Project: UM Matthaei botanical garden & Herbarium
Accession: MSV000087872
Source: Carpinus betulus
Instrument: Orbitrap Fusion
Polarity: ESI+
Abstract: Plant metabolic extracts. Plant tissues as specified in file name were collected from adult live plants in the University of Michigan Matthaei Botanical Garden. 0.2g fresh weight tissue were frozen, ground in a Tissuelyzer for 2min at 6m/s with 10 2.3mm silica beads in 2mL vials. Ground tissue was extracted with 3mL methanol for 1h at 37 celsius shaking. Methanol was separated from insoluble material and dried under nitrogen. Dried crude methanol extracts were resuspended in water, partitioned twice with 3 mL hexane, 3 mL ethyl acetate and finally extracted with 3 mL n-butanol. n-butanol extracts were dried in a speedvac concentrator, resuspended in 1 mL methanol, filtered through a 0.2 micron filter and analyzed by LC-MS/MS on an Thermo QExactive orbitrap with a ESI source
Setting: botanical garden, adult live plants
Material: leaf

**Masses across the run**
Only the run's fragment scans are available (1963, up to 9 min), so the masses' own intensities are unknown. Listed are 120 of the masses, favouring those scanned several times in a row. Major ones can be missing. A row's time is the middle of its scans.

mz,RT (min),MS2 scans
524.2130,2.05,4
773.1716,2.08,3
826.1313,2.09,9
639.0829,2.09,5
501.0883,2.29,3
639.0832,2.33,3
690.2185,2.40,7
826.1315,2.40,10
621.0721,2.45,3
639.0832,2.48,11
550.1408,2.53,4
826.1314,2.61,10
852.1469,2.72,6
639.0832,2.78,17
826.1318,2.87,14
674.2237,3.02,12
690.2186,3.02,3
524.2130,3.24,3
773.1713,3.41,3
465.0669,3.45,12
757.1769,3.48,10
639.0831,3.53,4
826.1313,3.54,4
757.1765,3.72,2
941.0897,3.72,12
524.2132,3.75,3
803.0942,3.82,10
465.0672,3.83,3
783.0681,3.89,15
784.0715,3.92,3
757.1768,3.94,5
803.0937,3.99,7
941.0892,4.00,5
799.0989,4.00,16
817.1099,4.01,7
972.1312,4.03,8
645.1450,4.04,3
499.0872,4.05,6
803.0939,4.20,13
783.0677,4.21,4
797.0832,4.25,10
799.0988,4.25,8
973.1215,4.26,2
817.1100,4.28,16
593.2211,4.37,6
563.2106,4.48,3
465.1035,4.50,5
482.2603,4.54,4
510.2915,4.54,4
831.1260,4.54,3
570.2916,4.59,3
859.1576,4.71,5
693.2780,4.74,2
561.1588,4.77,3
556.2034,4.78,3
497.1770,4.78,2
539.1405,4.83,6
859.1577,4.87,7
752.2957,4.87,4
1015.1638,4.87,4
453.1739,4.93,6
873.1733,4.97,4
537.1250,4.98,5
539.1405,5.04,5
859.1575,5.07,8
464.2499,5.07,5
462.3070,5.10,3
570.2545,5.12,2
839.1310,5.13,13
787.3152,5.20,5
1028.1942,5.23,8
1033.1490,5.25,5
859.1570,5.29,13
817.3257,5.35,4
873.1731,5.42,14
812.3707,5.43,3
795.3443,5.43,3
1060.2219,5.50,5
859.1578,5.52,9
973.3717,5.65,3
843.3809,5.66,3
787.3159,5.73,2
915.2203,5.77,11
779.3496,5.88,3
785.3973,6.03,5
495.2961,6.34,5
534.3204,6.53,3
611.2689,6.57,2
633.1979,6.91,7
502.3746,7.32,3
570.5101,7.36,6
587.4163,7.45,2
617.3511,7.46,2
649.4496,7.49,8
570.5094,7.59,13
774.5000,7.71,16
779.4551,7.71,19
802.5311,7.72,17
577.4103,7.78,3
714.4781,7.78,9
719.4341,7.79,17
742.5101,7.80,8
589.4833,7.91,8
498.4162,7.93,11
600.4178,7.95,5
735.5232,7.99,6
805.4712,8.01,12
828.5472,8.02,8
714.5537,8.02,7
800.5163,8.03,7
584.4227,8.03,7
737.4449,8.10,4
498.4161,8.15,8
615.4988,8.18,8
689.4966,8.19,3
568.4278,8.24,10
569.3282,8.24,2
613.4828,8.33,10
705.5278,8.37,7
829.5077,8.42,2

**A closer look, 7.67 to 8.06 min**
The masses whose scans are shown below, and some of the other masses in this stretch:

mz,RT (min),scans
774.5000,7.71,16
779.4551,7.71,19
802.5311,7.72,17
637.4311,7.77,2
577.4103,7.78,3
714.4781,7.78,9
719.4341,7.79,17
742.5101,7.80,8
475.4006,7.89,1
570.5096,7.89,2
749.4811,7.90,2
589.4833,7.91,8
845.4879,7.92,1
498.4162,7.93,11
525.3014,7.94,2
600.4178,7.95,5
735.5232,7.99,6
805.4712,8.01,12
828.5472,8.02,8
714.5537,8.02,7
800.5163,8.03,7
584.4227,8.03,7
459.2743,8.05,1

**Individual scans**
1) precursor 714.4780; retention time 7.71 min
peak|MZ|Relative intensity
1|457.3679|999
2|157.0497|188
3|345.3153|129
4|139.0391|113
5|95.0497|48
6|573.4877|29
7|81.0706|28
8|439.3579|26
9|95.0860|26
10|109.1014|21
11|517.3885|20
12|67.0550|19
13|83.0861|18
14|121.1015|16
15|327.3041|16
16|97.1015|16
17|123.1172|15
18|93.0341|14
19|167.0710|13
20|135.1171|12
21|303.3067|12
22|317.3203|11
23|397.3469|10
Likely formula C38H64O11 ([M+NH4]+, ion C38H68NO11+). (p = 0.84).
Peaks:
  95.0497 = C6H7O+
  139.0391 = C7H7O3+
  157.0497 = C7H9O4+
  345.3153 = C24H41O+
  457.3679 = C30H49O3+

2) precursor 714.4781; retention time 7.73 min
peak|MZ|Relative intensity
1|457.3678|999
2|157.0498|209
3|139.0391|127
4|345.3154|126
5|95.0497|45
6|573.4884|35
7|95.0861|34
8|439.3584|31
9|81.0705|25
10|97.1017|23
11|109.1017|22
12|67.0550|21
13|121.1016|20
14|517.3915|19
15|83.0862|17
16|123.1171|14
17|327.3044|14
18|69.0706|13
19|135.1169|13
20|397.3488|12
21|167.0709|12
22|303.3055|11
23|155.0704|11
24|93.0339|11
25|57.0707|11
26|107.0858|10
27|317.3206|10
Likely formula C38H64O11 ([M+NH4]+, ion C38H68NO11+). (p = 0.84).
Peaks:
  95.0497 = C6H7O+
  139.0391 = C7H7O3+
  157.0498 = C7H9O4+
  345.3154 = C24H41O+
  457.3678 = C30H49O3+

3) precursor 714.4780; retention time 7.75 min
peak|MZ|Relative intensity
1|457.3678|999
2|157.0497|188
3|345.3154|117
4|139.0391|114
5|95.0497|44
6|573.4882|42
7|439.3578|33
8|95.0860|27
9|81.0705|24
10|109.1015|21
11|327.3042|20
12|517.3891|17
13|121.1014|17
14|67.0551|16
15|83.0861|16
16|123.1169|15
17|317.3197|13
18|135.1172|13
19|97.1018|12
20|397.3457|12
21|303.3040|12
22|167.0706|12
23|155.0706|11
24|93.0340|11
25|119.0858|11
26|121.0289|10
Likely formula C38H64O11 ([M+NH4]+, ion C38H68NO11+). (p = 0.84).
Peaks:
  95.0497 = C6H7O+
  139.0391 = C7H7O3+
  157.0497 = C7H9O4+
  345.3154 = C24H41O+
  457.3678 = C30H49O3+
  573.4882 = C37H65O4+

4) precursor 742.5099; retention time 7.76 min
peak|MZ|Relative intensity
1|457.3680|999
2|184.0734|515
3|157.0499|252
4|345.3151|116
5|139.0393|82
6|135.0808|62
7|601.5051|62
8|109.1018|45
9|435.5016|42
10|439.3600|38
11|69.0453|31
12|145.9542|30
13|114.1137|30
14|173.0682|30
By mass alone: 139.0393 C7H7O3+, 135.0808 C9H11O+. Formula: undetermined. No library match.

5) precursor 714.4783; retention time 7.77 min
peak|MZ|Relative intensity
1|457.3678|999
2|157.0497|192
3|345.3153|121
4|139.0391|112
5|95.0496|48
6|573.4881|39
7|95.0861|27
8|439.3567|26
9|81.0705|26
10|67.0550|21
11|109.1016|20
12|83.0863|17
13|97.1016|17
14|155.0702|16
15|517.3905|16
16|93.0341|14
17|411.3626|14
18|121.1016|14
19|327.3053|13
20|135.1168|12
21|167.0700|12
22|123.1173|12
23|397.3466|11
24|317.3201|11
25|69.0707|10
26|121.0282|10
Likely formula C38H64O11 ([M+NH4]+, ion C38H68NO11+). (p = 0.84).
Peaks:
  95.0496 = C6H7O+
  139.0391 = C7H7O3+
  157.0497 = C7H9O4+
  345.3153 = C24H41O+
  457.3678 = C30H49O3+

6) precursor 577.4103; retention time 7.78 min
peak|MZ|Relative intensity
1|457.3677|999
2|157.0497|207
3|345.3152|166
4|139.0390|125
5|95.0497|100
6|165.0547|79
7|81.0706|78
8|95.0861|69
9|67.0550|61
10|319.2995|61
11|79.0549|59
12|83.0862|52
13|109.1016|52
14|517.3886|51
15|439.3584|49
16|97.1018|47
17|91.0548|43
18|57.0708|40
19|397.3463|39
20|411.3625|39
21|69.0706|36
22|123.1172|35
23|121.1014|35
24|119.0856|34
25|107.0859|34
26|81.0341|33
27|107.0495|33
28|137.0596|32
The ion is C34H57O7+. (p = 0.99).
Peaks:
  57.0708 = C4H9+
  67.0550 = C5H7+
  79.0549 = C6H7+
  81.0706 = C6H9+
  83.0862 = C6H11+
  91.0548 = C7H7+
  95.0497 = C6H7O+
  95.0861 = C7H11+
  97.1018 = C7H13+
  109.1016 = C8H13+
  139.0390 = C7H7O3+
  157.0497 = C7H9O4+
  165.0547 = C9H9O3+
  319.2995 = C22H39O+
  345.3152 = C24H41O+
  439.3584 = C30H47O2+
  457.3677 = C30H49O3+
  517.3886 = C32H53O5+

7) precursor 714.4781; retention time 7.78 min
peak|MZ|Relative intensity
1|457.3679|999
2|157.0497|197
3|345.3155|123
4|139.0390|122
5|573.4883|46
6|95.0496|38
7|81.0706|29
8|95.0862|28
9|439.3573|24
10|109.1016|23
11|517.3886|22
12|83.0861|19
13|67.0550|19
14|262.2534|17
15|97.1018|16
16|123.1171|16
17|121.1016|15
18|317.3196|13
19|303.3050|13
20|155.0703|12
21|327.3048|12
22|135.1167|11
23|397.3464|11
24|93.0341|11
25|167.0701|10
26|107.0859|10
Likely formula C38H64O11 ([M+NH4]+, ion C38H68NO11+). (p = 0.84).
Peaks:
  139.0390 = C7H7O3+
  157.0497 = C7H9O4+
  345.3155 = C24H41O+
  457.3679 = C30H49O3+
  573.4883 = C37H65O4+

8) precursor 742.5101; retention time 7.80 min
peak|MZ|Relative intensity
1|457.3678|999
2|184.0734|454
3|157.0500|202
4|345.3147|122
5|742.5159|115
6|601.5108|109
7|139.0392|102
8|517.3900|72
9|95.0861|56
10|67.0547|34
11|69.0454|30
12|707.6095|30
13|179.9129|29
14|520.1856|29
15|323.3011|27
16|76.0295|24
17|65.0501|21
By mass alone: 139.0392 C7H7O3+, 95.0861 C7H11+. Formula: undetermined. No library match.

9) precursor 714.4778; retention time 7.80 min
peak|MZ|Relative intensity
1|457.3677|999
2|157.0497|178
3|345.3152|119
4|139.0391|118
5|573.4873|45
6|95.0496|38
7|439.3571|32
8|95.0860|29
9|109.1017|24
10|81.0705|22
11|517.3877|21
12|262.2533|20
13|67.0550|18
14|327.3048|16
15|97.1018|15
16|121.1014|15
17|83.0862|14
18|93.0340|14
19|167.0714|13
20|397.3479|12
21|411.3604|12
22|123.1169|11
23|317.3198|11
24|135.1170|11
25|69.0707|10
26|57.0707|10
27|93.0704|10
Likely formula C38H64O11 ([M+NH4]+, ion C38H68NO11+). (p = 0.84).
Peaks:
  139.0391 = C7H7O3+
  157.0497 = C7H9O4+
  345.3152 = C24H41O+
  457.3677 = C30H49O3+
  573.4873 = C37H65O4+

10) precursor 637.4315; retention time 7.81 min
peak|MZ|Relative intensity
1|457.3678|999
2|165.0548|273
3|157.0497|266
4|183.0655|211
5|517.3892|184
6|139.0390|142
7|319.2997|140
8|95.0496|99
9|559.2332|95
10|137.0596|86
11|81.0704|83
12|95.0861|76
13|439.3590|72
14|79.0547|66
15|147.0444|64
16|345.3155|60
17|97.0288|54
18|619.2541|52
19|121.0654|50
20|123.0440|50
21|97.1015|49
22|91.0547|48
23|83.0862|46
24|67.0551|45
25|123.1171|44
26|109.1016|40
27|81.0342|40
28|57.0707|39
Ion formula probably C36H61O9+. (p = 0.63).
Peaks:
  67.0551 = C5H7+
  79.0547 = C6H7+
  81.0704 = C6H9+
  83.0862 = C6H11+
  91.0547 = C7H7+
  95.0496 = C6H7O+
  95.0861 = C7H11+
  97.0288 = C5H5O2+
  97.1015 = C7H13+
  109.1016 = C8H13+
  121.0654 = C8H9O+
  123.0440 = C7H7O2+
  123.1171 = C9H15+
  137.0596 = C8H9O2+
  139.0390 = C7H7O3+
  147.0444 = C9H7O2+
  157.0497 = C7H9O4+
  165.0548 = C9H9O3+
  183.0655 = C9H11O4+
  319.2997 = C22H39O+
  345.3155 = C24H41O+
  439.3590 = C30H47O2+
  457.3678 = C30H49O3+
  517.3892 = C32H53O5+

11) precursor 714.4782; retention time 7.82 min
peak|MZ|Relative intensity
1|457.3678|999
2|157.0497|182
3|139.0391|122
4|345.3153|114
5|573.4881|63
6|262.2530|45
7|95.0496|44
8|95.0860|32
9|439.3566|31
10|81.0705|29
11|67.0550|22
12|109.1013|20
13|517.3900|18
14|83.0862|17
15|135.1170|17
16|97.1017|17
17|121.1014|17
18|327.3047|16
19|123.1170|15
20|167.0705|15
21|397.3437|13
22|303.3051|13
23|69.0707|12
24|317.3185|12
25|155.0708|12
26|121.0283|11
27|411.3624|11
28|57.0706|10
Likely formula C38H64O11 ([M+NH4]+, ion C38H68NO11+). (p = 0.84).
Peaks:
  95.0496 = C6H7O+
  139.0391 = C7H7O3+
  157.0497 = C7H9O4+
  262.2530 = C18H32N+
  345.3153 = C24H41O+
  457.3678 = C30H49O3+
  573.4881 = C37H65O4+

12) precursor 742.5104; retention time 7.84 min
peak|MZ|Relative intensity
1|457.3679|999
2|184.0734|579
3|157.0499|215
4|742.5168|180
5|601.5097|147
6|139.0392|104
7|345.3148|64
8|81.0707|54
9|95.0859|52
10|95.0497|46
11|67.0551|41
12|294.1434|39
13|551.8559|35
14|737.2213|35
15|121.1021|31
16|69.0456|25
By mass alone: 139.0392 C7H7O3+, 95.0859 C7H11+, 81.0707 C6H9+. Formula: undetermined. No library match.

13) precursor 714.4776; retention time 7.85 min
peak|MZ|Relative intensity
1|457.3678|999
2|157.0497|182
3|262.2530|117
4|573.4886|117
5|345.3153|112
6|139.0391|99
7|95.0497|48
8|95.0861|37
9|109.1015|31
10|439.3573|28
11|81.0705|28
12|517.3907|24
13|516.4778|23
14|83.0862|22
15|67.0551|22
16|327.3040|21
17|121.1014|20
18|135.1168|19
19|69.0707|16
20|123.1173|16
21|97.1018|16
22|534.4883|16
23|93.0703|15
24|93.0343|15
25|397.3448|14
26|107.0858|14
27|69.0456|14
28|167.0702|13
Likely formula C38H64O11 ([M+NH4]+, ion C38H68NO11+). (p = 0.83).
Peaks:
  95.0497 = C6H7O+
  139.0391 = C7H7O3+
  157.0497 = C7H9O4+
  262.2530 = C18H32N+
  345.3153 = C24H41O+
  457.3678 = C30H49O3+
  573.4886 = C37H65O4+

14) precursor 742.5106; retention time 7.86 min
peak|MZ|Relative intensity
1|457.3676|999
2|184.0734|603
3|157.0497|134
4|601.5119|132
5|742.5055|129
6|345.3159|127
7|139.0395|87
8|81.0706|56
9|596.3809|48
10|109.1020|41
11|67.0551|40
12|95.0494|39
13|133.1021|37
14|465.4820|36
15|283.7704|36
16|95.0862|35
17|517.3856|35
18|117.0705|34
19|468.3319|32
By mass alone: 139.0395 C7H7O3+, 81.0706 C6H9+. Formula: undetermined. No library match.

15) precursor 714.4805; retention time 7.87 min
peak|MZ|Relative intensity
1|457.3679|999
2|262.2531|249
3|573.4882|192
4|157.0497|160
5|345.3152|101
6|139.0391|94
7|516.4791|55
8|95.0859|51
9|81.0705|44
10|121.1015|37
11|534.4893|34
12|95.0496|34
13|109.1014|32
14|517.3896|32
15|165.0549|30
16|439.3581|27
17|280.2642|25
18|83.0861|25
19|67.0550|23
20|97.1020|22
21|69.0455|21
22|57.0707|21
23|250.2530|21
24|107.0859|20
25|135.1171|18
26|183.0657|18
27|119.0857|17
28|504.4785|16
Ion formula probably C38H68NO11+. (p = 0.84).
Peaks:
  81.0705 = C6H9+
  95.0859 = C7H11+
  139.0391 = C7H7O3+
  157.0497 = C7H9O4+
  262.2531 = C18H32N+
  345.3152 = C24H41O+
  457.3679 = C30H49O3+
  516.4791 = C34H62NO2+
  573.4882 = C37H65O4+

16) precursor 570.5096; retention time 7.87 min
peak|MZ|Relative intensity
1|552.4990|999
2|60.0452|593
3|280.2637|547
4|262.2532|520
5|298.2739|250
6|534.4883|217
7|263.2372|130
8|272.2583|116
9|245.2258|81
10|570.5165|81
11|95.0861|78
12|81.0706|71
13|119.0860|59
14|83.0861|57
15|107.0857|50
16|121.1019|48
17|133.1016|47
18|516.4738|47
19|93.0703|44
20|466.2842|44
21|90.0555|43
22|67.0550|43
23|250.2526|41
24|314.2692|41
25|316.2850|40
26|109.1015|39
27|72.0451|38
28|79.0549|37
Likely formula C34H67NO5 ([M+H]+, ion C34H68NO5+). (p = 1.00).
Peaks:
  60.0452 = C2H6NO+
  67.0550 = C5H7+
  81.0706 = C6H9+
  83.0861 = C6H11+
  90.0555 = C3H8NO2+
  93.0703 = C7H9+
  95.0861 = C7H11+
  107.0857 = C8H11+
  119.0860 = C9H11+
  121.1019 = C9H13+
  133.1016 = C10H13+
  245.2258 = C18H29+
  250.2526 = C17H32N+
  262.2532 = C18H32N+
  263.2372 = C18H31O+
  272.2583 = C16H34NO2+
  280.2637 = C18H34NO+
  298.2739 = C18H36NO2+
  314.2692 = C18H36NO3+
  534.4883 = C34H64NO3+
  552.4990 = C34H66NO4+
  570.5165 = C34H68NO5+ precursor

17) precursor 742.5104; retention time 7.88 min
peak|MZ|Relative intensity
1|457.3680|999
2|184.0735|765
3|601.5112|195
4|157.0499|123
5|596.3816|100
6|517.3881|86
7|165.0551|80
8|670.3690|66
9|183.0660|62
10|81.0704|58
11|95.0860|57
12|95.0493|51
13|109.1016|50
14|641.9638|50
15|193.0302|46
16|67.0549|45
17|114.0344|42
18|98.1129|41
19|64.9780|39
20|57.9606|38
By mass alone: 109.1016 C8H13+, 95.0860 C7H11+, 95.0493 C6H7O+, 81.0704 C6H9+. Formula: undetermined. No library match.

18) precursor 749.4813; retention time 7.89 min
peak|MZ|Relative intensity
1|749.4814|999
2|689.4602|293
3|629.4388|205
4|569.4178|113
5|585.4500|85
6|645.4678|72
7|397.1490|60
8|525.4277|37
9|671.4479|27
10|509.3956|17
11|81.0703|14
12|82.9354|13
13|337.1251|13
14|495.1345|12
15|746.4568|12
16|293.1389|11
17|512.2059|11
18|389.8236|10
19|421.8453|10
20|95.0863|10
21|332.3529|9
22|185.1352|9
Precursor loses C2H4O2 to 689.4602, C6H12O6 to 569.4178. Candidate ion formulas, none certain: C35H74O14P+ 0.20. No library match.

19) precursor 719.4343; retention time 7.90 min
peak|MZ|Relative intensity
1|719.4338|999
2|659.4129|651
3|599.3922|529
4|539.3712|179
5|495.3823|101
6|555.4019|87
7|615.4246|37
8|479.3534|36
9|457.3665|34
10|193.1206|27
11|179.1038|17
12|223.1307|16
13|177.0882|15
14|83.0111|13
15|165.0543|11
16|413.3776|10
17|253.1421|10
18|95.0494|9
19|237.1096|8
Appears at about the same time as scan 1, and together they fit one molecule, C38H64O11, as [M+NH4]+ there and [M+Na]+ here. The ion is then C38H64NaO11+.
Peaks:
  193.1206 = C10H18NaO2+
  539.3712 = C32H52NaO5+
  555.4019 = C33H56NaO5+
  659.4129 = C36H60NaO9+
  719.4338 = C38H64NaO11+ precursor

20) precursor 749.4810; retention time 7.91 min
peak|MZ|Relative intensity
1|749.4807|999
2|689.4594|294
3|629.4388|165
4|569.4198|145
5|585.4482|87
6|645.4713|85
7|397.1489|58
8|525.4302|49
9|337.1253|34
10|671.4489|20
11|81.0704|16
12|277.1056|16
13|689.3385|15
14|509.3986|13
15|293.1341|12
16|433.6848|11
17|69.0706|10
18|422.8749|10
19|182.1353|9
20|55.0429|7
Precursor loses C2H4O2 to 689.4594, C6H12O6 to 569.4198. By mass alone: 81.0704 C6H9+. Candidate ion formulas, none certain: C40H70NaO11+ 0.47; C46H69O6S+ 0.13. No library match.

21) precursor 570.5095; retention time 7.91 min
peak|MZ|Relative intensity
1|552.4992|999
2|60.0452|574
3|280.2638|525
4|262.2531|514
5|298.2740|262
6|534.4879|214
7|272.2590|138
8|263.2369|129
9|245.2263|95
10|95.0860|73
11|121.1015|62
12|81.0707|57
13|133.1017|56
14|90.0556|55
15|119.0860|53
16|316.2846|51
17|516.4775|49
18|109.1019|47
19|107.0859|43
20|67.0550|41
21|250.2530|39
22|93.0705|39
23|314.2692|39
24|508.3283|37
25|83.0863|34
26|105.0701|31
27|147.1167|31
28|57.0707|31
Likely formula C34H67NO5 ([M+H]+, ion C34H68NO5+). (p = 1.00).
Peaks:
  60.0452 = C2H6NO+
  67.0550 = C5H7+
  81.0707 = C6H9+
  90.0556 = C3H8NO2+
  95.0860 = C7H11+
  107.0859 = C8H11+
  109.1019 = C8H13+
  119.0860 = C9H11+
  121.1015 = C9H13+
  133.1017 = C10H13+
  245.2263 = C18H29+
  262.2531 = C18H32N+
  263.2369 = C18H31O+
  272.2590 = C16H34NO2+
  280.2638 = C18H34NO+
  298.2740 = C18H36NO2+
  316.2846 = C18H38NO3+
  516.4775 = C34H62NO2+
  534.4879 = C34H64NO3+
  552.4992 = C34H66NO4+

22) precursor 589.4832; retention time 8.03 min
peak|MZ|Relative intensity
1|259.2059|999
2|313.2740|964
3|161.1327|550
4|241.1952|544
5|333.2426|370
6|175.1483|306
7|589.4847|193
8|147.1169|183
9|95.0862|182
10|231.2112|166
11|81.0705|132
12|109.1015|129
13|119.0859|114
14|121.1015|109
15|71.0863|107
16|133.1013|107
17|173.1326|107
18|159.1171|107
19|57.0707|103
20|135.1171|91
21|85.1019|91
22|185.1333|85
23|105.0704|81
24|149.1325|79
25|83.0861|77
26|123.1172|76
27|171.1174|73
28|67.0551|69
Likely formula C37H64O5 ([M+H]+, ion C37H65O5+). (p = 0.92). Class: Glycerolipids.
Peaks:
  57.0707 = C4H9+
  67.0551 = C5H7+
  71.0863 = C5H11+
  81.0705 = C6H9+
  83.0861 = C6H11+
  85.1019 = C6H13+
  95.0862 = C7H11+
  105.0704 = C8H9+
  109.1015 = C8H13+
  119.0859 = C9H11+
  121.1015 = C9H13+
  123.1172 = C9H15+
  133.1013 = C10H13+
  135.1171 = C10H15+
  147.1169 = C11H15+
  149.1325 = C11H17+
  159.1171 = C12H15+
  161.1327 = C12H17+
  171.1174 = C13H15+
  173.1326 = C13H17+
  175.1483 = C13H19+
  185.1333 = C14H17+
  231.2112 = C17H27+
  241.1952 = C18H25+
  259.2059 = C18H27O+
  313.2740 = C19H37O3+
  333.2426 = C21H33O3+
  589.4847 = C37H65O5+ precursor

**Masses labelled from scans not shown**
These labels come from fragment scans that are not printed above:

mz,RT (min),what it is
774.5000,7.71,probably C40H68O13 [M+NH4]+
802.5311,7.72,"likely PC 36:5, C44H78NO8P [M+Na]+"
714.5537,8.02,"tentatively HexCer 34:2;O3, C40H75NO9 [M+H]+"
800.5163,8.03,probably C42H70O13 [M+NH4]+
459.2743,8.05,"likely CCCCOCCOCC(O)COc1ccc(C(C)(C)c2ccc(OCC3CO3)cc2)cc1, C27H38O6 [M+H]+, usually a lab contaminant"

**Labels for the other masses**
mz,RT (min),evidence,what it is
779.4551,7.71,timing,probably [M+Na]+ of the molecule that gives 774.5000 (C40H68O13)
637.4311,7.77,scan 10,tentatively C36H61O9+
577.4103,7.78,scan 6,C34H57O7+
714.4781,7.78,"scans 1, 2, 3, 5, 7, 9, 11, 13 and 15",probably C38H64O11 [M+NH4]+
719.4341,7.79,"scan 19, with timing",probably [M+Na]+ of the molecule that gives 714.4781 (C38H64O11)
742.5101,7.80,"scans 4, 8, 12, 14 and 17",unassigned
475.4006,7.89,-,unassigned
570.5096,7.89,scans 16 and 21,probably C34H67NO5 [M+H]+
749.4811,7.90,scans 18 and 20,unassigned
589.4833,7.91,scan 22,probably C37H64O5 [M+H]+
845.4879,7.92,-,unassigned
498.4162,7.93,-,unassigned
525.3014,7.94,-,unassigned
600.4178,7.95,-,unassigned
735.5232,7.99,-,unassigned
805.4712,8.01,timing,probably [M+Na]+ of the molecule that gives 800.5163 (C42H70O13)
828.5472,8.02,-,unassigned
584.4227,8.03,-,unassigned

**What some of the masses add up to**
- At 7.71 min, 2 masses probably come from one molecule, C40H68O13: 774.5000 [M+NH4]+ and 779.4551 [M+Na]+.
- At 7.78 min, 2 masses probably come from one molecule, C38H64O11: 714.4781 [M+NH4]+ and 719.4341 [M+Na]+.
- At 8.03 min, 2 masses probably come from one molecule, C42H70O13: 800.5163 [M+NH4]+ and 805.4712 [M+Na]+.